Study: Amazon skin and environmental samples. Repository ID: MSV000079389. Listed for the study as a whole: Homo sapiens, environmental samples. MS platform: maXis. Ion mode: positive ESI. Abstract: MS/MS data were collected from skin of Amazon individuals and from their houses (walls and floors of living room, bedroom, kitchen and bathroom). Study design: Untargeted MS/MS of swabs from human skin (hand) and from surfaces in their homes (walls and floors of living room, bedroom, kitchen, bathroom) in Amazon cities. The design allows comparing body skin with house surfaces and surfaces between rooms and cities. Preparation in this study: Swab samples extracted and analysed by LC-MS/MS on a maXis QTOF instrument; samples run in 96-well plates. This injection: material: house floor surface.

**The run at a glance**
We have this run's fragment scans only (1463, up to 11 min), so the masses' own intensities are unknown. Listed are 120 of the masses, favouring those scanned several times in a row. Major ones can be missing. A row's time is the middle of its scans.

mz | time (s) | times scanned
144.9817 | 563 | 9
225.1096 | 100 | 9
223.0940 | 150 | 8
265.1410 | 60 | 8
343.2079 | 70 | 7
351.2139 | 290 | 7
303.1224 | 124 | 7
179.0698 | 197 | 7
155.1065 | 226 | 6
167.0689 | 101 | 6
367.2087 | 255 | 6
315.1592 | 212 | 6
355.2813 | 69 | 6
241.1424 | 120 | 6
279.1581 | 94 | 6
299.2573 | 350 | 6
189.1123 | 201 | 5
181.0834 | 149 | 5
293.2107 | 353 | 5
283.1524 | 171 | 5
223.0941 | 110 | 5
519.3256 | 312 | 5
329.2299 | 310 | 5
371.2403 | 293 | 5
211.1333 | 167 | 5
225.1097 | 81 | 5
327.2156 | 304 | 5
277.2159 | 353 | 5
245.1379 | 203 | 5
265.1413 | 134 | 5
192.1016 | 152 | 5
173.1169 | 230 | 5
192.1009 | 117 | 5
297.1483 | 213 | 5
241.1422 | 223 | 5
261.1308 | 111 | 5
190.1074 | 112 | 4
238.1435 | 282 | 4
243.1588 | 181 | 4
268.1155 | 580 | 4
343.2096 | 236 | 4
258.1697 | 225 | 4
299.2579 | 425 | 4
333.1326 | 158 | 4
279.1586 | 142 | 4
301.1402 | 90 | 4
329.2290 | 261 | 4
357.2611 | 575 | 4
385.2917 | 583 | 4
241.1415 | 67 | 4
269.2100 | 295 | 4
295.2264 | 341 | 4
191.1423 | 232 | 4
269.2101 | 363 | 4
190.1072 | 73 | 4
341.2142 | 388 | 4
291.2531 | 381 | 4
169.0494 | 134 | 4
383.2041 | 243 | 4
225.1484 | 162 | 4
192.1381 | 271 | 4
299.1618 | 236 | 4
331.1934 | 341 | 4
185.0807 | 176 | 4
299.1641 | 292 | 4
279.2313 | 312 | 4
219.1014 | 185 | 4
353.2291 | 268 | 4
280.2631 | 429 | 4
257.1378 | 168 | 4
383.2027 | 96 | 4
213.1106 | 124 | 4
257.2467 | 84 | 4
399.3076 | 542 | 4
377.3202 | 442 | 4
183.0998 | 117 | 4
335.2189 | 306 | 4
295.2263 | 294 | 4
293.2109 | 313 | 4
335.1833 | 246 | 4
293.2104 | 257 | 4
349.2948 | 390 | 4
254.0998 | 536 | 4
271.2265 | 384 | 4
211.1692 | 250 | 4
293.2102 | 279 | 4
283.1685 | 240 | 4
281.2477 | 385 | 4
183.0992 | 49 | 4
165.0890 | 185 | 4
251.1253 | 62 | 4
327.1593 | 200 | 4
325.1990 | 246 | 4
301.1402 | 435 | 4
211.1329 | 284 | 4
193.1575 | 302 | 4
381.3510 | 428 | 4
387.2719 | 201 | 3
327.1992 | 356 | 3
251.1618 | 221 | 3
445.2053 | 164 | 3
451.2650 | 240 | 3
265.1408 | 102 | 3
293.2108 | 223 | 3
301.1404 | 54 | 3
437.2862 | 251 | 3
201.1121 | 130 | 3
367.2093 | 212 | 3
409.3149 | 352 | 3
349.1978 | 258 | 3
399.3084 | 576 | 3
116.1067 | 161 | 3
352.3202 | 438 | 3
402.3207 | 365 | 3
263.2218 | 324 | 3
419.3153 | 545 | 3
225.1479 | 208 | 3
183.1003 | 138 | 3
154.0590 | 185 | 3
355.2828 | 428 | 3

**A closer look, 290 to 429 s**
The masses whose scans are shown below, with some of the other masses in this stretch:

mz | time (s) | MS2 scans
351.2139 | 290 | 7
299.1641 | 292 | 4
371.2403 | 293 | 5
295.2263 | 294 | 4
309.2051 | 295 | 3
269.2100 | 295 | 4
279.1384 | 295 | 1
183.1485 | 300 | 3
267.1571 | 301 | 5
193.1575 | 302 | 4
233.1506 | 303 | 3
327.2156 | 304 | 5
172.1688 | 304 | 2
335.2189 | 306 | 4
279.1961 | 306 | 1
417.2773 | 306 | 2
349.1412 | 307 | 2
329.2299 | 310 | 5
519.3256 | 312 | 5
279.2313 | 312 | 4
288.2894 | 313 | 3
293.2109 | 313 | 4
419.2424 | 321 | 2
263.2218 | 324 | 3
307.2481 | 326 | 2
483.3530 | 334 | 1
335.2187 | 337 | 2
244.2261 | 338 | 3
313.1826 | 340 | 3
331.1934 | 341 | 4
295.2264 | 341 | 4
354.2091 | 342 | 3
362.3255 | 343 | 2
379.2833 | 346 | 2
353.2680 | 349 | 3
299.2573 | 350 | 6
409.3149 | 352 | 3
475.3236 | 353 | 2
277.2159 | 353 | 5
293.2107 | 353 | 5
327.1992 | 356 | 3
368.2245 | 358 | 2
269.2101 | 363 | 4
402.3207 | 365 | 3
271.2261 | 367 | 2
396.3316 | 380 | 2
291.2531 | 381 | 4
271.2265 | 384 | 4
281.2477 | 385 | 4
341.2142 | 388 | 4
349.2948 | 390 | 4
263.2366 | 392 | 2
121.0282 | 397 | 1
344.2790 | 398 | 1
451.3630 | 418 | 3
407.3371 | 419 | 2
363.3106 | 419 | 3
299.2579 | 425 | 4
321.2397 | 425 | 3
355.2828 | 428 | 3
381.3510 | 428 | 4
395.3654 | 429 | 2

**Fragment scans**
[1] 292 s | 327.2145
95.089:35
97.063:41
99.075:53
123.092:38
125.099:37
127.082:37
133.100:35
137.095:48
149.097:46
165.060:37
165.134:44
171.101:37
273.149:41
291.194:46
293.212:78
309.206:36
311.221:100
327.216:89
Ion formula probably C18H31O5+. A better scan would help confirm this. Much of the strong signal is not assigned to this ion.

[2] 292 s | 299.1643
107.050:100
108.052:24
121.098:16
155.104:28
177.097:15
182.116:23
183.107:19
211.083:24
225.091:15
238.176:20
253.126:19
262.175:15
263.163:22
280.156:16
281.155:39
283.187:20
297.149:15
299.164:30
Composition C19H23O3+; not identified further. Much of the strong signal is not assigned to this ion.

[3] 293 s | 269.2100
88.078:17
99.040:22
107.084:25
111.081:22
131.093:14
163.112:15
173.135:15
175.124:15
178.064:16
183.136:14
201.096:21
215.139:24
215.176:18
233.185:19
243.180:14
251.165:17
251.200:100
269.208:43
Composition C16H29O3+; not identified further. A better scan would help confirm this. Much of the strong signal is not assigned to this ion.

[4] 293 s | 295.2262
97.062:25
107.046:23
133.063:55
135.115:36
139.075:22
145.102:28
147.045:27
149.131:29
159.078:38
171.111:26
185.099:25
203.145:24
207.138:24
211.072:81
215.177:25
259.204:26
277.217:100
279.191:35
Ion formula probably C18H31O3+. Much of the strong signal is not assigned to this ion.

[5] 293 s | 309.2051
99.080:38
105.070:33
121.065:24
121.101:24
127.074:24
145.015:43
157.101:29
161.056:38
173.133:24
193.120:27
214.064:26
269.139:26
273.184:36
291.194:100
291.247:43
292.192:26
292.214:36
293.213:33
Losses from the precursor: H2O to 291.194, 2 H2O to 273.184. Small ions: 173.133 C13H17+, 121.101 C9H13+, 105.070 C8H9+. No confident formula. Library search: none.

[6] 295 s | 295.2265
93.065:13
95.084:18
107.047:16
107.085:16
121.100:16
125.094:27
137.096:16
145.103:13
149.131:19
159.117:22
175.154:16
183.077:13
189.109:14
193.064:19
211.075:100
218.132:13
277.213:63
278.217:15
Ion formula probably C18H31O3+. Much of the strong signal is not assigned to this ion.

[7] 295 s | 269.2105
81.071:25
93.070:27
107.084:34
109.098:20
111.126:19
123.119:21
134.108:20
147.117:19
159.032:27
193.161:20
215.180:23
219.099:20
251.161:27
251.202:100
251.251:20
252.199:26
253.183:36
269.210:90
Composition C16H29O3+; not identified further. A better scan would help confirm this. Much of the strong signal is not assigned to this ion.

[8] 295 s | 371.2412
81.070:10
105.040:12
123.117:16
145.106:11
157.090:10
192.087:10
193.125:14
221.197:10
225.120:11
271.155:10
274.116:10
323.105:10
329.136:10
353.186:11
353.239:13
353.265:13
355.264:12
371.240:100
Ion formula probably C20H35O6+. A better scan would help confirm this.

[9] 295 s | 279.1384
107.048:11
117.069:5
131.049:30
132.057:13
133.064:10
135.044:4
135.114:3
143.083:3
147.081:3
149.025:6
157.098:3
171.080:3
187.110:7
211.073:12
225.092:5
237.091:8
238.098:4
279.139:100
Composition C19H19O2+; not identified further.
Peak assignments: m/z 117.069 C9H9+; m/z 131.049 C9H7O+; m/z 132.057 C9H8O+•; m/z 135.044 C8H7O2+; m/z 147.081 C10H11O+; m/z 171.080 C12H11O+; m/z 225.092 C15H13O2+ loss of C4H6; m/z 237.091 C16H13O2+ loss of C3H6; m/z 238.098 C16H14O2+•; m/z 279.139 C19H19O2+ (precursor)

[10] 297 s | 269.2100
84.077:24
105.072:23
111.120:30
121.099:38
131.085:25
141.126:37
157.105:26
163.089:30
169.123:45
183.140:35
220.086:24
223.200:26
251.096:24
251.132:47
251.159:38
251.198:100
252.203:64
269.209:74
Composition C16H29O3+; not identified further. A better scan would help confirm this. Much of the strong signal is not assigned to this ion.

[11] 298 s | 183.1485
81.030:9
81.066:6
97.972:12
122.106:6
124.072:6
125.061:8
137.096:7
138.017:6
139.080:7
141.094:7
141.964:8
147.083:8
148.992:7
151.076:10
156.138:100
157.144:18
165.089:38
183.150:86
C10H19N2O+; most likely C10H18N2O as [M+H]+. No structure assigned. A better scan would help confirm this.
Peak assignments: m/z 137.096 C9H13O+ loss of CH6N2; m/z 156.138 C9H18NO+ loss of HCN; m/z 183.150 C10H19N2O+ (precursor)

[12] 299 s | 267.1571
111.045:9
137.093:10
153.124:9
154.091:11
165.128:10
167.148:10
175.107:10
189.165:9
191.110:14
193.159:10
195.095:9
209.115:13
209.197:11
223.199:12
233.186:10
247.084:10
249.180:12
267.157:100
Ion formula probably C13H24NaO4+. The call may need more than this one scan.

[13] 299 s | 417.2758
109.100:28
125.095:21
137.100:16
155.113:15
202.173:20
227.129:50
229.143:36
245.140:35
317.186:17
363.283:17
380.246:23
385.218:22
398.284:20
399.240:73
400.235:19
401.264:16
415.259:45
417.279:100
Ranked ion formulas (unconfirmed): C24H37N2O4+, score 0.13. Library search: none.

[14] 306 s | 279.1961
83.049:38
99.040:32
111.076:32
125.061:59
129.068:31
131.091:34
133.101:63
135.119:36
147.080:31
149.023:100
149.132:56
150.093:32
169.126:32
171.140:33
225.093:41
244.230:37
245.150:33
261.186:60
Composition C17H27O3+; not identified further. Much of the strong signal is not assigned to this ion.

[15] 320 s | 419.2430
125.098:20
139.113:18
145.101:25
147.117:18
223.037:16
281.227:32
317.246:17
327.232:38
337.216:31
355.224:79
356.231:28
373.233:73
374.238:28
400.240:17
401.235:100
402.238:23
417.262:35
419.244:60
Composition C24H35O6+; not identified further. A better scan would help confirm this.

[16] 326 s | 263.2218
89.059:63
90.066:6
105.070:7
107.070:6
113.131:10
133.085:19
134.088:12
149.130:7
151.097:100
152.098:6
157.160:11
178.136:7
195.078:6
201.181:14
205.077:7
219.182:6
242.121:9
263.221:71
C14H31O4+; most likely C14H30O4 as [M+H]+. No structure assigned. A better scan would help confirm this.
Structure candidates for C14H30O4 [M+H]+, most likely first: 2-[2-(2-octoxyethoxy)ethoxy]ethanol, CCCCCCCCOCCOCCOCCO 0.31; 2-[2-[2-(2-ethylhexoxy)ethoxy]ethoxy]ethanol, CCCCC(CC)COCCOCCOCCO 0.03; not listed 0.66
Peak assignments: m/z 105.070 C8H9+; m/z 107.070 C4H11O3+; m/z 151.097 C6H15O4+; m/z 263.221 C14H31O4+ (precursor)

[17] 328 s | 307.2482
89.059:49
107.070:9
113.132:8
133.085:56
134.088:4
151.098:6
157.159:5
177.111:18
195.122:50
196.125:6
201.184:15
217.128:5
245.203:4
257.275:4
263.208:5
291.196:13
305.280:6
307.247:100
[M+H]+ of C16H34O5; best candidate, uncertain: CCCCCCCCOCCOCCOCCOCCO. Class: Organooxygen compounds.
Structure candidates for C16H34O5 [M+H]+, most likely first: CCCCCCCCOCCOCCOCCOCCO 0.55; not listed 0.45
Peak assignments: m/z 89.059 C4H9O2+; m/z 107.070 C4H11O3+; m/z 113.132 C8H17+; m/z 133.085 C6H13O3+; m/z 157.159 C10H21O+; m/z 177.111 C8H17O4+; m/z 195.122 C8H19O5+; m/z 201.184 C12H25O2+; m/z 307.247 C16H35O5+ (precursor)

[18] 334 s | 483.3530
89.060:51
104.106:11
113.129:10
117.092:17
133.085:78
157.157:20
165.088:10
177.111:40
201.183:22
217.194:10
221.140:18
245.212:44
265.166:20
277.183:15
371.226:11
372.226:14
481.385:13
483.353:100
C24H51O9+; most likely C24H50O9 as [M+H]+. No structure assigned.
Structure candidates for C24H50O9 [M+H]+, most likely first: CCCCCCCCOCCOCCOCCOCCOCCOCCOCCOCCO 0.26; not listed 0.74
Peak assignments: m/z 89.060 C4H9O2+; m/z 117.092 C6H13O2+; m/z 133.085 C6H13O3+; m/z 177.111 C8H17O4+; m/z 217.194 C16H25+; m/z 245.212 C14H29O3+; m/z 265.166 C12H25O6+; m/z 371.226 C16H35O9+; m/z 483.353 C24H51O9+ (precursor)

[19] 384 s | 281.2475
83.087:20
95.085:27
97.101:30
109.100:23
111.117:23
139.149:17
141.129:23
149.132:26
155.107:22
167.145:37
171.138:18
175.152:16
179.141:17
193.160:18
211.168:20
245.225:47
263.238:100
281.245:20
[M+H]+ of FA 18:2, C18H32O2.
Peak assignments: m/z 95.085 C7H11+; m/z 97.101 C7H13+; m/z 109.100 C8H13+; m/z 111.117 C8H15+; m/z 139.149 C10H19+; m/z 149.132 C11H17+; m/z 155.107 C9H15O2+; m/z 171.138 C10H19O2+; m/z 193.160 C13H21O+ loss of C5H12O; m/z 211.168 C13H23O2+ loss of C5H10; m/z 245.225 C18H29+ loss of 2 H2O; m/z 263.238 C18H31O+ loss of H2O; m/z 281.245 C18H33O2+ (precursor)

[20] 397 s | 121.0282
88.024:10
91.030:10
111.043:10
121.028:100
Ion formula probably C7H5O2+. May be an in-source fragment.

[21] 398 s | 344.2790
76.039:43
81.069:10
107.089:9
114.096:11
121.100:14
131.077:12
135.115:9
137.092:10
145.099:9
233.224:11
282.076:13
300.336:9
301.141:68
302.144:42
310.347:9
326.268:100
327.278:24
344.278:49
Composition C19H38NO4+; not identified further.
Peak assignments: m/z 76.039 C2H6NO2+; m/z 121.100 C9H13+; m/z 326.268 C19H36NO3+ loss of H2O; m/z 344.278 C19H38NO4+ (precursor)

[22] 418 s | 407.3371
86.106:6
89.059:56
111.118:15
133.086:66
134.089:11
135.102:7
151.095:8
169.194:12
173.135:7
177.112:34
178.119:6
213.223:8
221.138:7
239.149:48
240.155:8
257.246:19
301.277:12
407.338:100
C22H46O6, [M+H]+: Laureth-5 or an isomer (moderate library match). CCCCCCCCCCCCOCCOCCOCCOCCOCCO Chain, branch and double-bond positions are not determined.
Peak assignments: m/z 111.118 C8H15+; m/z 169.194 C12H25+; m/z 239.149 C10H23O6+; m/z 407.338 C22H47O6+ (precursor)

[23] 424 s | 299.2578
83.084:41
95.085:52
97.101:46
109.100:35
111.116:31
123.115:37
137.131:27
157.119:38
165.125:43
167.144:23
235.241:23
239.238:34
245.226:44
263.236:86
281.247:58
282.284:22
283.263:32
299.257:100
Composition C18H35O3+; not identified further. A better scan would help confirm this.

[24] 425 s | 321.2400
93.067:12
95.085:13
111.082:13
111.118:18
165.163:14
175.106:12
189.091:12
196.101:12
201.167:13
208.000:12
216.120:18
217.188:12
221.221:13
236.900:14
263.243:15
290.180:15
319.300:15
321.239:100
Composition C18H34NaO3+; not identified further. This ion alone may not settle the call. Much of the strong signal is not assigned to this ion.

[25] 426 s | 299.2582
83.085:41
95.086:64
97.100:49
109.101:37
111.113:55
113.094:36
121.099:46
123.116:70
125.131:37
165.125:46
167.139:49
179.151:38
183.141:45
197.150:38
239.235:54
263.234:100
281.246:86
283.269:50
Composition C18H35O3+; not identified further. Much of the strong signal is not assigned to this ion.

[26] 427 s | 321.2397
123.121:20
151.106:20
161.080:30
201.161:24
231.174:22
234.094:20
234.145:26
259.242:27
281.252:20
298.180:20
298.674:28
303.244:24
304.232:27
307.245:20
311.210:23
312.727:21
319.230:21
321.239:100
Composition C18H34NaO3+; not identified further. This ion alone may not settle the call. Much of the strong signal is not assigned to this ion.

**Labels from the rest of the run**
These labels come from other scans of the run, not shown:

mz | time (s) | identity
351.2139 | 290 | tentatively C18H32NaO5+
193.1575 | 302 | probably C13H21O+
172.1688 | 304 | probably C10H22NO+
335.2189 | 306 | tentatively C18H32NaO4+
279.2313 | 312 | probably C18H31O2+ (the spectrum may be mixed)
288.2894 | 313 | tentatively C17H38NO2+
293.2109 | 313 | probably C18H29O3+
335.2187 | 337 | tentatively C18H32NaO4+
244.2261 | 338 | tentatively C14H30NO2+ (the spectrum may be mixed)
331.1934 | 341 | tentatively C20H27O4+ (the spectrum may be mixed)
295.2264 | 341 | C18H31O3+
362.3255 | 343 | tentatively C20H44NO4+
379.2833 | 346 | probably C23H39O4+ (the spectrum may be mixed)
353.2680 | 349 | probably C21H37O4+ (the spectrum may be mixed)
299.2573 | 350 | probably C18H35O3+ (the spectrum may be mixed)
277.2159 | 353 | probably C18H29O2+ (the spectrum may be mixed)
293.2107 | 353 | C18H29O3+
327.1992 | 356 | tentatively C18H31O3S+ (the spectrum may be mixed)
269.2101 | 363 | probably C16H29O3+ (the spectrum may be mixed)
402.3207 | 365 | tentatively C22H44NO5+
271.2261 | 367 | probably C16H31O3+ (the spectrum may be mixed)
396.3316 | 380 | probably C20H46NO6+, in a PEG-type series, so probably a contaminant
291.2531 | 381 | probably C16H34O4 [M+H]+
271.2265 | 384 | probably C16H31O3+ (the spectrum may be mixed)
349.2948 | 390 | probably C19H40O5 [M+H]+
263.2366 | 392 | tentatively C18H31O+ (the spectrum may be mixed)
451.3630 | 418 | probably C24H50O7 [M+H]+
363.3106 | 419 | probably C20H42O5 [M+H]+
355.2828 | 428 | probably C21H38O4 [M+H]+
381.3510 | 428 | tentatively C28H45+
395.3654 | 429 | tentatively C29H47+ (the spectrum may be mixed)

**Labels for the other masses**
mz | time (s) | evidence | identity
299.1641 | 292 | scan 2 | probably C19H23O3+ (the spectrum may be mixed)
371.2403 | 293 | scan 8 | tentatively C20H35O6+
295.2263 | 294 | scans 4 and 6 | tentatively C18H31O3+ (the spectrum may be mixed)
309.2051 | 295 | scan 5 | no label
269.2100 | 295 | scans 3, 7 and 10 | probably C16H29O3+ (the spectrum may be mixed)
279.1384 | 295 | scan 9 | C19H19O2+
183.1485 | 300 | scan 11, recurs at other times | probably C10H18N2O [M+H]+ (perhaps background, or a peak's tail)
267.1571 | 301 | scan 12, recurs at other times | tentatively C13H24NaO4+ (perhaps background, or a peak's tail)
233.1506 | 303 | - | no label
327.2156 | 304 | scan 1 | tentatively C18H31O5+ (the spectrum may be mixed)
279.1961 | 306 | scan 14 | probably C17H27O3+ (the spectrum may be mixed)
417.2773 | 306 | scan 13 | no label
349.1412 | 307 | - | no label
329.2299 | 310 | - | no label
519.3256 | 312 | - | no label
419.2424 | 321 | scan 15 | probably C24H35O6+
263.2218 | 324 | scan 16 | probably C14H30O4 [M+H]+, in a PEG-type series, so probably a contaminant
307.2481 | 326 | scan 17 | tentatively CCCCCCCCOCCOCCOCCOCCO, C16H34O5 [M+H]+, usually a lab contaminant
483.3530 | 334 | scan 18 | probably C24H50O9 [M+H]+, in a PEG-type series, so probably a contaminant
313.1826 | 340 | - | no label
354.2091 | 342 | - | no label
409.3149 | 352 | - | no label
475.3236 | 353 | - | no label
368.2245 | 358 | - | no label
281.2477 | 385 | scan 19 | FA 18:2, C18H32O2 [M+H]+
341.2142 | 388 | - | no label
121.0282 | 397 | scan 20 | tentatively C7H5O2+
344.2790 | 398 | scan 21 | C19H38NO4+
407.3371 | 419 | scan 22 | tentatively Laureth-5 or an isomer, C22H46O6 [M+H]+, usually a lab contaminant
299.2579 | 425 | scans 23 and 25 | probably C18H35O3+
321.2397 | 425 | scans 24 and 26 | probably C18H34NaO3+ (the spectrum may be mixed)